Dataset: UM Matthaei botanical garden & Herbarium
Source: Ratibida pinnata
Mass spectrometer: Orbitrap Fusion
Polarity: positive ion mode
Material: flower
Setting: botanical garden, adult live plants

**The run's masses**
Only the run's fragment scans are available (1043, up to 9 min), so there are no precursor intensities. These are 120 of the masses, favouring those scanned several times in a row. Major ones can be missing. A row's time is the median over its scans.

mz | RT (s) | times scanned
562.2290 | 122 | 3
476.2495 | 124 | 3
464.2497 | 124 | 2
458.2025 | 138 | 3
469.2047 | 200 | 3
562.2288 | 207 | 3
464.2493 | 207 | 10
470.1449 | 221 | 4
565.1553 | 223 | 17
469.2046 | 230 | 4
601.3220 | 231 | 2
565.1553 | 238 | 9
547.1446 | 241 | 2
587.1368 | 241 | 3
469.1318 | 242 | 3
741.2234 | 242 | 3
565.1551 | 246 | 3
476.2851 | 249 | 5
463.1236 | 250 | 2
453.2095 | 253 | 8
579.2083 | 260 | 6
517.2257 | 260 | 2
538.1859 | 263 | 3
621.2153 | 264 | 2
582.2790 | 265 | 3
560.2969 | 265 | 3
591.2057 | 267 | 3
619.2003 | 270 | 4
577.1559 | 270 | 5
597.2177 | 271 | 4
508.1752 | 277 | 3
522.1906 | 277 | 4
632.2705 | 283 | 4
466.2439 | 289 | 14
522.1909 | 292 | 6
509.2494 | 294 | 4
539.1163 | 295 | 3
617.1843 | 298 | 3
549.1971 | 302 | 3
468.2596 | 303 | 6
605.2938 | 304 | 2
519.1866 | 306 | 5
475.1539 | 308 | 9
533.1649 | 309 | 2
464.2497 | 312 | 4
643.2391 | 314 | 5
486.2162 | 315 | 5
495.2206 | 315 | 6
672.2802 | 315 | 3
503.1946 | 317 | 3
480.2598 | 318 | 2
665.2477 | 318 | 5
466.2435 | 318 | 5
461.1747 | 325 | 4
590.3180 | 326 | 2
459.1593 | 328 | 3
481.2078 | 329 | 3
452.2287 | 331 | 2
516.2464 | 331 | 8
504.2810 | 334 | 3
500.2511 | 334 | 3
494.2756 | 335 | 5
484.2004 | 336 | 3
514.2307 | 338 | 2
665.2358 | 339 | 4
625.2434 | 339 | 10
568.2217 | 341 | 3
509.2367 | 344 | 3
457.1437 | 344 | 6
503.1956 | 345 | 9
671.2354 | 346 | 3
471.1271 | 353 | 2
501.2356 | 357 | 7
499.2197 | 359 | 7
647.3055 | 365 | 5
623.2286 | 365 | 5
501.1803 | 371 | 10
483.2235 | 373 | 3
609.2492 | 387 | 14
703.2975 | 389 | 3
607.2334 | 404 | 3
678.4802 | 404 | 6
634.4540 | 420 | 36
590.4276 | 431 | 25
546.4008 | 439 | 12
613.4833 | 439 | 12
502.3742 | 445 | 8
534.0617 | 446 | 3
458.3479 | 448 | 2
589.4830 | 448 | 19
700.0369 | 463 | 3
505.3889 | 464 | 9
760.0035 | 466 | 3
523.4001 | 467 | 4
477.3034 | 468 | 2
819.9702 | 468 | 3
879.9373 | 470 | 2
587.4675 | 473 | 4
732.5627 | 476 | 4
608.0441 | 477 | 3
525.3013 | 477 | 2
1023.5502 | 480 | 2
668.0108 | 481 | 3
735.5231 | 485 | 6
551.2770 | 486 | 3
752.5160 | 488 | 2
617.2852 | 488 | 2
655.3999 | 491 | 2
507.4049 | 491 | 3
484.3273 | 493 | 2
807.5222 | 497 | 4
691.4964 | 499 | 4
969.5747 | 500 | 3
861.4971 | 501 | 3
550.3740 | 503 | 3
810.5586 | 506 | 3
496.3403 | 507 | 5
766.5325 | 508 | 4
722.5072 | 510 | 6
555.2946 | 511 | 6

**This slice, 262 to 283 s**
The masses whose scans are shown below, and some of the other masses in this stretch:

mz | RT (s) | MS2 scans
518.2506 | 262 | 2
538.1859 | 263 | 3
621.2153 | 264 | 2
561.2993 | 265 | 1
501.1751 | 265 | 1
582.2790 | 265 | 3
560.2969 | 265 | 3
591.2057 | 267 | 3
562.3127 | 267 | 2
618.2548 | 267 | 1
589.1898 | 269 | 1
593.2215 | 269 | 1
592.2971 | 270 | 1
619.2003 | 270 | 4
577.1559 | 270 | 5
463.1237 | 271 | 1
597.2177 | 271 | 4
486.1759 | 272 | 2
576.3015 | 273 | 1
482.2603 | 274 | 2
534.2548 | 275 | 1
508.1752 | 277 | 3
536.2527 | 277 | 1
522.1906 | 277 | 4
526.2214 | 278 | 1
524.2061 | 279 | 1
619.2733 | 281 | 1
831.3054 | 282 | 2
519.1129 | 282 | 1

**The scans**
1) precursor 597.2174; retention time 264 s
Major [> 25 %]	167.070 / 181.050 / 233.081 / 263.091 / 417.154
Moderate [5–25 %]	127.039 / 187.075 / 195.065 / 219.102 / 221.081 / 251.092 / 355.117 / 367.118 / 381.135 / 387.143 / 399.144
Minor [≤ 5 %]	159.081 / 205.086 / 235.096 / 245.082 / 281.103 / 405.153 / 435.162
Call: [M+H]+ of C28H36O14; a weak lead is COc1cc(C(=O)C2COC(c3cc(OC)c(OC4OC(CO)C(O)C(O)C4O)c(OC)c3)C2CO)cc(OC)c1O or something close to it. Likely class: Lignan glycosides.
Peak assignments: 417.154 C22H25O8+; 405.153 C21H25O8+; 399.144 C22H23O7+; 387.143 C21H23O7+; 355.117 C20H19O6+; 263.091 C14H15O5+; 251.092 C13H15O5+; 233.081 C13H13O4+; 221.081 C12H13O4+; 219.102 C13H15O3+; 205.086 C12H13O3+; 195.065 C10H11O4+; 187.075 C12H11O2+; 181.050 C9H9O4+; 167.070 C9H11O3+; 127.039 C6H7O3+

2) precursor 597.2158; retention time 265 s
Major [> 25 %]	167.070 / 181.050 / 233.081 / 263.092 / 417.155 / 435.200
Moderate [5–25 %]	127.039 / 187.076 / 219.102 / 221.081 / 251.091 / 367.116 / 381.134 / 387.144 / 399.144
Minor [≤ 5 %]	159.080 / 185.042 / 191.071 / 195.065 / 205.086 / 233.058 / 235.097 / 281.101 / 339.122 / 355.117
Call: [M+H]+ of C28H36O14; a weak lead is COc1cc(C(=O)C2COC(c3cc(OC)c(OC4OC(CO)C(O)C(O)C4O)c(OC)c3)C2CO)cc(OC)c1O or something close to it. Likely class: Lignan glycosides.
Peak assignments: 435.200 C23H31O8+; 417.155 C22H25O8+; 399.144 C22H23O7+; 387.144 C21H23O7+; 339.122 C20H19O5+; 263.092 C14H15O5+; 251.091 C13H15O5+; 233.081 C13H13O4+; 221.081 C12H13O4+; 219.102 C13H15O3+; 205.086 C12H13O3+; 195.065 C10H11O4+; 191.071 C11H11O3+; 187.076 C12H11O2+; 181.050 C9H9O4+; 167.070 C9H11O3+; 127.039 C6H7O3+

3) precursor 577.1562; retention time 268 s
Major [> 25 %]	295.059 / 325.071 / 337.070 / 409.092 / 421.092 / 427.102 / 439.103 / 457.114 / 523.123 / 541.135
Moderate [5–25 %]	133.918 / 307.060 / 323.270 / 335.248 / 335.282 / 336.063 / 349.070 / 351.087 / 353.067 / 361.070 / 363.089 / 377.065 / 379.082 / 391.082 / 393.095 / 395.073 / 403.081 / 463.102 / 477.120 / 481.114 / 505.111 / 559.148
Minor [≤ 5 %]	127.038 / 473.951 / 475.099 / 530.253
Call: Composition C27H29O14+; not identified further.
Peak assignments: 559.148 C27H27O13+; 541.135 C27H25O12+; 523.123 C27H23O11+; 505.111 C27H21O10+; 481.114 C25H21O10+; 477.120 C26H21O9+; 463.102 C25H19O9+; 457.114 C23H21O10+; 439.103 C23H19O9+; 427.102 C22H19O9+; 409.092 C22H17O8+; 379.082 C21H15O7+; 353.067 C19H13O7+; 351.087 C20H15O6+; 349.070 C20H13O6+; 337.070 C19H13O6+; 325.071 C18H13O6+; 307.060 C18H11O5+; 295.059 C17H11O5+; 127.038 C6H7O3+

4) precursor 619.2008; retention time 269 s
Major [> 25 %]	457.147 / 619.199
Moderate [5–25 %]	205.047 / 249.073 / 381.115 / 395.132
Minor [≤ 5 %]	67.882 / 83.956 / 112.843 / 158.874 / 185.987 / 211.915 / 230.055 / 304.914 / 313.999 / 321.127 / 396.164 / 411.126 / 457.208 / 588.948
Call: Comes out with scan 1, and the two masses fit one molecule, C28H36O14, as [M+H]+ there and [M+Na]+ here. The ion is then C28H36NaO14+.
Peak assignments: 619.199 C28H36NaO14+ precursor; 457.208 C22H33O10+; 457.147 C22H26NaO9+; 411.126 C17H24NaO10+; 381.115 C16H22NaO9+; 321.127 C24H17O+; 249.073 C11H14NaO5+; 230.055 C11H11NaO4+•; 205.047 C9H10NaO4+
Candidates for C28H36O14 [M+Na]+, with the chance of each: COc1cc(C=CC=O)cc(OC)c1OC(CO)C(O)c1cc(OC)c(OC2OC(CO)C(O)C(O)C2O)c(OC)c1 (in silico) (11%); other (89%)

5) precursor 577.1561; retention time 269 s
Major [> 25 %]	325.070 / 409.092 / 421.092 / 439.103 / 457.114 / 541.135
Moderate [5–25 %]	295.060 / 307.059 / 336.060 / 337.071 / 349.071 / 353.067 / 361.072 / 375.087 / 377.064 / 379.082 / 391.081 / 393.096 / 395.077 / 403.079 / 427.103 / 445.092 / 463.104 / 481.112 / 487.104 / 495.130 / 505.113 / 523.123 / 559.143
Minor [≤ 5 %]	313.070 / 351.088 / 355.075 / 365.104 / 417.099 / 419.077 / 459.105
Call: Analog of 5,7-dihydroxy-3-(4-hydroxyphenyl)-6,8-bis[3,4,5-trihydroxy-6-(hydroxymethyl)oxan-2-yl]chromen-4-one (O=c1c(-c2ccc(O)cc2)coc2c(C3OC(CO)C(O)C(O)C3O)c(O)c(C3OC(CO)C(O)C(O)C3O)c(O)c12); mass difference -18.0106, -H2O. That gives C27H29O14+. The formula is firmer than the structure.
Peak assignments: 559.143 C27H27O13+; 541.135 C27H25O12+; 523.123 C27H23O11+; 505.113 C27H21O10+; 487.104 C27H19O9+; 481.112 C25H21O10+; 463.104 C25H19O9+; 457.114 C23H21O10+; 445.092 C25H17O8+; 439.103 C23H19O9+; 427.103 C22H19O9+; 409.092 C22H17O8+; 379.082 C21H15O7+; 365.104 C21H17O6+; 351.088 C20H15O6+; 349.071 C20H13O6+; 337.071 C19H13O6+; 325.070 C18H13O6+; 307.059 C18H11O5+; 295.060 C17H11O5+

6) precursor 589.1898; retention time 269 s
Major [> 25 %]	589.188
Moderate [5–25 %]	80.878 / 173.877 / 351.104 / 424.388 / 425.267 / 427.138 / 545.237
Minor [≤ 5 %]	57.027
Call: Tentative composition C27H34NaO13+.

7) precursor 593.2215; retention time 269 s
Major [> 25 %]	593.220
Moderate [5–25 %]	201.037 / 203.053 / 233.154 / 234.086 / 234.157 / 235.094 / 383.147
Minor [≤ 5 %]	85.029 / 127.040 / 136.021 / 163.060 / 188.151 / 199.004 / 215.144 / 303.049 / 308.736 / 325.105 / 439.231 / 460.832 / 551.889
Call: Tentative composition C27H38NaO13+.
Peak assignments: 593.220 C27H38NaO13+ precursor; 383.147 C20H24NaO6+; 325.105 C17H18NaO5+; 235.094 C11H16NaO4+; 234.086 C11H15NaO4+•; 233.154 C15H21O2+; 215.144 C15H19O+; 203.053 C6H12NaO6+; 201.037 C6H10NaO6+; 163.060 C6H11O5+; 127.040 C6H7O3+; 85.029 C4H5O2+

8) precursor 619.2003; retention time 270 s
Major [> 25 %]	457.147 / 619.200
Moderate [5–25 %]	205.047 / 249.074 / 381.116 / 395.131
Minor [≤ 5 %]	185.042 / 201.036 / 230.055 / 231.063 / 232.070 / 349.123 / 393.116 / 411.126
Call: Elutes with scan 1, and the two masses fit one molecule, C28H36O14, as [M+H]+ there and [M+Na]+ here. So this ion is probably C28H36NaO14+.
Peak assignments: 619.200 C28H36NaO14+ precursor; 457.147 C22H26NaO9+; 411.126 C17H24NaO10+; 395.131 C17H24NaO9+; 393.116 C17H22NaO9+; 381.116 C16H22NaO9+; 249.074 C11H14NaO5+; 230.055 C11H11NaO4+•; 205.047 C9H10NaO4+; 185.042 C6H10NaO5+
Candidates for C28H36O14 [M+Na]+, with the chance of each: COc1cc(C=CC=O)cc(OC)c1OC(CO)C(O)c1cc(OC)c(OC2OC(CO)C(O)C(O)C2O)c(OC)c1 (in silico) (11%); other (89%)

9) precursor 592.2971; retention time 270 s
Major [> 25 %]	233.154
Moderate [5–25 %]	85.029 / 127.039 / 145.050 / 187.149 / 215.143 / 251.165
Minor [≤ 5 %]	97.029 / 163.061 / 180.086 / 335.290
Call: C27H46NO13+; most likely C27H42O13 as [M+NH4]+. No structure assigned. Likely class: Prenol lipids.
Peak assignments: 251.165 C15H23O3+; 233.154 C15H21O2+; 215.143 C15H19O+; 187.149 C14H19+; 163.061 C6H11O5+; 145.050 C6H9O4+; 127.039 C6H7O3+; 97.029 C5H5O2+; 85.029 C4H5O2+

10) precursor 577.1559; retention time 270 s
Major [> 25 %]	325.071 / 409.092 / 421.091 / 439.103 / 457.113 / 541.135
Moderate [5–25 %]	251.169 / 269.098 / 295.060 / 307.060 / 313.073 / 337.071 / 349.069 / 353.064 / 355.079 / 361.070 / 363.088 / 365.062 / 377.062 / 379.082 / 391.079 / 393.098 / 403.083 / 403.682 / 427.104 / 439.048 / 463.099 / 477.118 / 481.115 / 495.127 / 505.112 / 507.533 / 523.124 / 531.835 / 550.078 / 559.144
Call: Composition C27H29O14+; not identified further.
Peak assignments: 559.144 C27H27O13+; 541.135 C27H25O12+; 523.124 C27H23O11+; 505.112 C27H21O10+; 495.127 C26H23O10+; 481.115 C25H21O10+; 477.118 C26H21O9+; 457.113 C23H21O10+; 439.103 C23H19O9+; 427.104 C22H19O9+; 409.092 C22H17O8+; 393.098 C22H17O7+; 379.082 C21H15O7+; 363.088 C21H15O6+; 353.064 C19H13O7+; 349.069 C20H13O6+; 337.071 C19H13O6+; 325.071 C18H13O6+; 313.073 C17H13O6+; 307.060 C18H11O5+; 295.060 C17H11O5+

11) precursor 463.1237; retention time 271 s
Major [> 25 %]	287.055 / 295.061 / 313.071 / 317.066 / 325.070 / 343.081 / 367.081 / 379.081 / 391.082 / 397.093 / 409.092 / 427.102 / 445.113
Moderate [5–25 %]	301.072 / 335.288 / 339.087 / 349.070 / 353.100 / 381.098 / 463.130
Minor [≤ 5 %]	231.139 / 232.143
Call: Composition C22H23O11+; not identified further. Likely class: Flavonoids.
Peak assignments: 445.113 C22H21O10+; 427.102 C22H19O9+; 409.092 C22H17O8+; 397.093 C21H17O8+; 391.082 C22H15O7+; 381.098 C21H17O7+; 379.081 C21H15O7+; 367.081 C20H15O7+; 349.070 C20H13O6+; 343.081 C18H15O7+; 339.087 C19H15O6+; 325.070 C18H13O6+; 317.066 C16H13O7+; 313.071 C17H13O6+; 301.072 C16H13O6+; 295.061 C17H11O5+; 287.055 C15H11O6+

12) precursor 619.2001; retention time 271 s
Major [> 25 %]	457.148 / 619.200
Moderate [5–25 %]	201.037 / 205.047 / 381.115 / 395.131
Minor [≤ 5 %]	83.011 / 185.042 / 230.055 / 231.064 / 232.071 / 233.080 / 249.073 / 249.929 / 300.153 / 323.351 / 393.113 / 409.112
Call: Comes out with scan 1, and together they fit one molecule, C28H36O14, as [M+H]+ there and [M+Na]+ here. That would make the ion C28H36NaO14+.
Peak assignments: 619.200 C28H36NaO14+ precursor; 457.148 C22H26NaO9+; 395.131 C17H24NaO9+; 381.115 C16H22NaO9+; 249.073 C11H14NaO5+; 233.080 C13H13O4+; 231.064 C11H12NaO4+; 230.055 C11H11NaO4+•; 205.047 C9H10NaO4+; 201.037 C6H10NaO6+; 185.042 C6H10NaO5+
Candidates for C28H36O14 [M+Na]+, with the chance of each: COc1cc(C=CC=O)cc(OC)c1OC(CO)C(O)c1cc(OC)c(OC2OC(CO)C(O)C(O)C2O)c(OC)c1 (in silico) (11%); other (89%)

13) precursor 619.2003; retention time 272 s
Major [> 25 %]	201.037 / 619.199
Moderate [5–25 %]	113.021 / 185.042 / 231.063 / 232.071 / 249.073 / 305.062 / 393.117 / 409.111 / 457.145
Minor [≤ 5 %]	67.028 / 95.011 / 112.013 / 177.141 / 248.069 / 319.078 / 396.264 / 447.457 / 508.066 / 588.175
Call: Elutes with scan 1, and the two masses fit one molecule, C28H36O14, as [M+H]+ there and [M+Na]+ here. The ion is then C28H36NaO14+.
Peak assignments: 619.199 C28H36NaO14+ precursor; 457.145 C22H26NaO9+; 409.111 C17H22NaO10+; 319.078 C14H16NaO7+; 305.062 C13H14NaO7+; 249.073 C11H14NaO5+; 232.071 C11H13NaO4+•; 231.063 C11H12NaO4+; 201.037 C6H10NaO6+; 185.042 C6H10NaO5+; 113.021 C3H6NaO3+; 95.011 C3H4NaO2+

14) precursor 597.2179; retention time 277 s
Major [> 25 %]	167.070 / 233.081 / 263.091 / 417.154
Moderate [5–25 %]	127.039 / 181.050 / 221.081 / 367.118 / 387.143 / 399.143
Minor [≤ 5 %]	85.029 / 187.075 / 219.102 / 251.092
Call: [M+H]+ of C28H36O14; a weak lead is COc1cc(C(=O)C2COC(c3cc(OC)c(OC4OC(CO)C(O)C(O)C4O)c(OC)c3)C2CO)cc(OC)c1O or something close to it. Likely class: Lignan glycosides.
Peak assignments: 417.154 C22H25O8+; 399.143 C22H23O7+; 387.143 C21H23O7+; 263.091 C14H15O5+; 251.092 C13H15O5+; 233.081 C13H13O4+; 221.081 C12H13O4+; 219.102 C13H15O3+; 187.075 C12H11O2+; 181.050 C9H9O4+; 167.070 C9H11O3+; 127.039 C6H7O3+

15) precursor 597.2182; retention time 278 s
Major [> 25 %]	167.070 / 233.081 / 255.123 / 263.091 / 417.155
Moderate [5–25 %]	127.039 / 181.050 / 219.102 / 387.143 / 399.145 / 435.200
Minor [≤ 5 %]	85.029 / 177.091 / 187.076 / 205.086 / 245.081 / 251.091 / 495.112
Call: [M+H]+ of C28H36O14; a weak lead is COc1cc(C(=O)C2COC(c3cc(OC)c(OC4OC(CO)C(O)C(O)C4O)c(OC)c3)C2CO)cc(OC)c1O or something close to it. Likely class: Lignan glycosides.
Peak assignments: 435.200 C23H31O8+; 417.155 C22H25O8+; 399.145 C22H23O7+; 387.143 C21H23O7+; 263.091 C14H15O5+; 255.123 C13H19O5+; 251.091 C13H15O5+; 233.081 C13H13O4+; 219.102 C13H15O3+; 181.050 C9H9O4+; 167.070 C9H11O3+; 127.039 C6H7O3+

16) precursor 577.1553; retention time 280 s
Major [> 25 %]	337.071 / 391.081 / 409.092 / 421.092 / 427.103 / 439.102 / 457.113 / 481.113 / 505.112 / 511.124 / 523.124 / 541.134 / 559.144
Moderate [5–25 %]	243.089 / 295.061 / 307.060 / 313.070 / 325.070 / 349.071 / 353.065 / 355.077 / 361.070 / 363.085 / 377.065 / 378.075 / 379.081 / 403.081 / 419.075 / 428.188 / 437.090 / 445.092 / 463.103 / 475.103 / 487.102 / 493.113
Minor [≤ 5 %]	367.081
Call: Composition C27H29O14+; not identified further.
Peak assignments: 559.144 C27H27O13+; 541.134 C27H25O12+; 523.124 C27H23O11+; 511.124 C26H23O11+; 505.112 C27H21O10+; 493.113 C26H21O10+; 487.102 C27H19O9+; 481.113 C25H21O10+; 475.103 C26H19O9+; 463.103 C25H19O9+; 457.113 C23H21O10+; 445.092 C25H17O8+; 439.102 C23H19O9+; 427.103 C22H19O9+; 409.092 C22H17O8+; 379.081 C21H15O7+; 367.081 C20H15O7+; 363.085 C21H15O6+; 353.065 C19H13O7+; 349.071 C20H13O6+; 337.071 C19H13O6+; 325.070 C18H13O6+; 313.070 C17H13O6+; 307.060 C18H11O5+; 295.061 C17H11O5+
Candidates for C27H30O15 [M+H-H2O]+, with the chance of each: Vicenin 2, O=c1cc(-c2ccc(O)cc2)oc2c(C3OC(CO)C(O)C(O)C3O)c(O)c(C3OC(CO)C(O)C(O)C3O)c(O)c12 (20%); O=c1c(-c2ccc(O)cc2)coc2c(C3OC(CO)C(O)C(O)C3O)c(O)c(C3OC(CO)C(O)C(O)C3O)c(O)c12 (6%); other (74%)

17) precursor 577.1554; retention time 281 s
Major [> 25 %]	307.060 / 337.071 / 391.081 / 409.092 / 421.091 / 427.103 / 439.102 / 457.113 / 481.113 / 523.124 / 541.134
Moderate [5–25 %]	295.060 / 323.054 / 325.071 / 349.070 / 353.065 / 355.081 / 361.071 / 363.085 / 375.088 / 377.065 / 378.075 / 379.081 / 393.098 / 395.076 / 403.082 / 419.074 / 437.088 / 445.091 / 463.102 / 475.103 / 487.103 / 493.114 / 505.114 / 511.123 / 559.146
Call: Composition C27H29O14+; not identified further.
Peak assignments: 559.146 C27H27O13+; 541.134 C27H25O12+; 523.124 C27H23O11+; 511.123 C26H23O11+; 505.114 C27H21O10+; 493.114 C26H21O10+; 487.103 C27H19O9+; 481.113 C25H21O10+; 475.103 C26H19O9+; 463.102 C25H19O9+; 457.113 C23H21O10+; 445.091 C25H17O8+; 439.102 C23H19O9+; 427.103 C22H19O9+; 409.092 C22H17O8+; 395.076 C21H15O8+; 393.098 C22H17O7+; 379.081 C21H15O7+; 363.085 C21H15O6+; 355.081 C19H15O7+; 353.065 C19H13O7+; 349.070 C20H13O6+; 337.071 C19H13O6+; 325.071 C18H13O6+; 323.054 C18H11O6+; 307.060 C18H11O5+; 295.060 C17H11O5+
Candidates for C27H30O15 [M+H-H2O]+, with the chance of each: Vicenin 2, O=c1cc(-c2ccc(O)cc2)oc2c(C3OC(CO)C(O)C(O)C3O)c(O)c(C3OC(CO)C(O)C(O)C3O)c(O)c12 (20%); O=c1c(-c2ccc(O)cc2)coc2c(C3OC(CO)C(O)C(O)C3O)c(O)c(C3OC(CO)C(O)C(O)C3O)c(O)c12 (6%); other (74%)

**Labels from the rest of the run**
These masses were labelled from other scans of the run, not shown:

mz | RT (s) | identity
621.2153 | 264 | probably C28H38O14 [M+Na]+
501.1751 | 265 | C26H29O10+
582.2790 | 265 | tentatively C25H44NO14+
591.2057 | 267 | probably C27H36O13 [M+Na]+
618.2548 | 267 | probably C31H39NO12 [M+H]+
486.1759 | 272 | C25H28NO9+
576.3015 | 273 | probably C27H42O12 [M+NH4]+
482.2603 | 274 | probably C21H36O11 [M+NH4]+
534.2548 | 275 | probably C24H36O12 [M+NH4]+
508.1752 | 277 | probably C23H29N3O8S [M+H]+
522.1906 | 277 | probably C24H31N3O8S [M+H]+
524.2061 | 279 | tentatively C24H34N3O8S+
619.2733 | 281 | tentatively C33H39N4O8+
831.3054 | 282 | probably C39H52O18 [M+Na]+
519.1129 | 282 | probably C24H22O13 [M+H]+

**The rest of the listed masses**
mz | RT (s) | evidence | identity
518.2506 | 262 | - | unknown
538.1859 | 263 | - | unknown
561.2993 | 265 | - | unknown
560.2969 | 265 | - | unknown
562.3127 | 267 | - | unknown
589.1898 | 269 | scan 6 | tentatively C27H34NaO13+
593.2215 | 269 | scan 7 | tentatively C27H38NaO13+
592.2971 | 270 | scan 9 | probably C27H42O13 [M+NH4]+
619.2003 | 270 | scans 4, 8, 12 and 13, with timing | probably [M+Na]+ of the molecule that gives 597.2177 (C28H36O14)
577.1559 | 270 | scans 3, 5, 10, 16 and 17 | C27H29O14+
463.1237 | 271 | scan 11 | C22H23O11+
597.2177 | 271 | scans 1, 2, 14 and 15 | tentatively COc1cc(C(=O)C2COC(c3cc(OC)c(OC4OC(CO)C(O)C(O)C4O)c(OC)c3)C2CO)cc(OC)c1O or an isomer, C28H36O14 [M+H]+
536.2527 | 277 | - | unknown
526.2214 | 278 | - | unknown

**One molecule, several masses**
- At 271 s, 2 masses probably come from one molecule, tentatively COc1cc(C(=O)C2COC(c3cc(OC)c(OC4OC(CO)C(O)C(O)C4O)c(OC)c3)C2CO)cc(OC)c1O or an isomer (C28H36O14): 597.2177 [M+H]+ and 619.2003 [M+Na]+.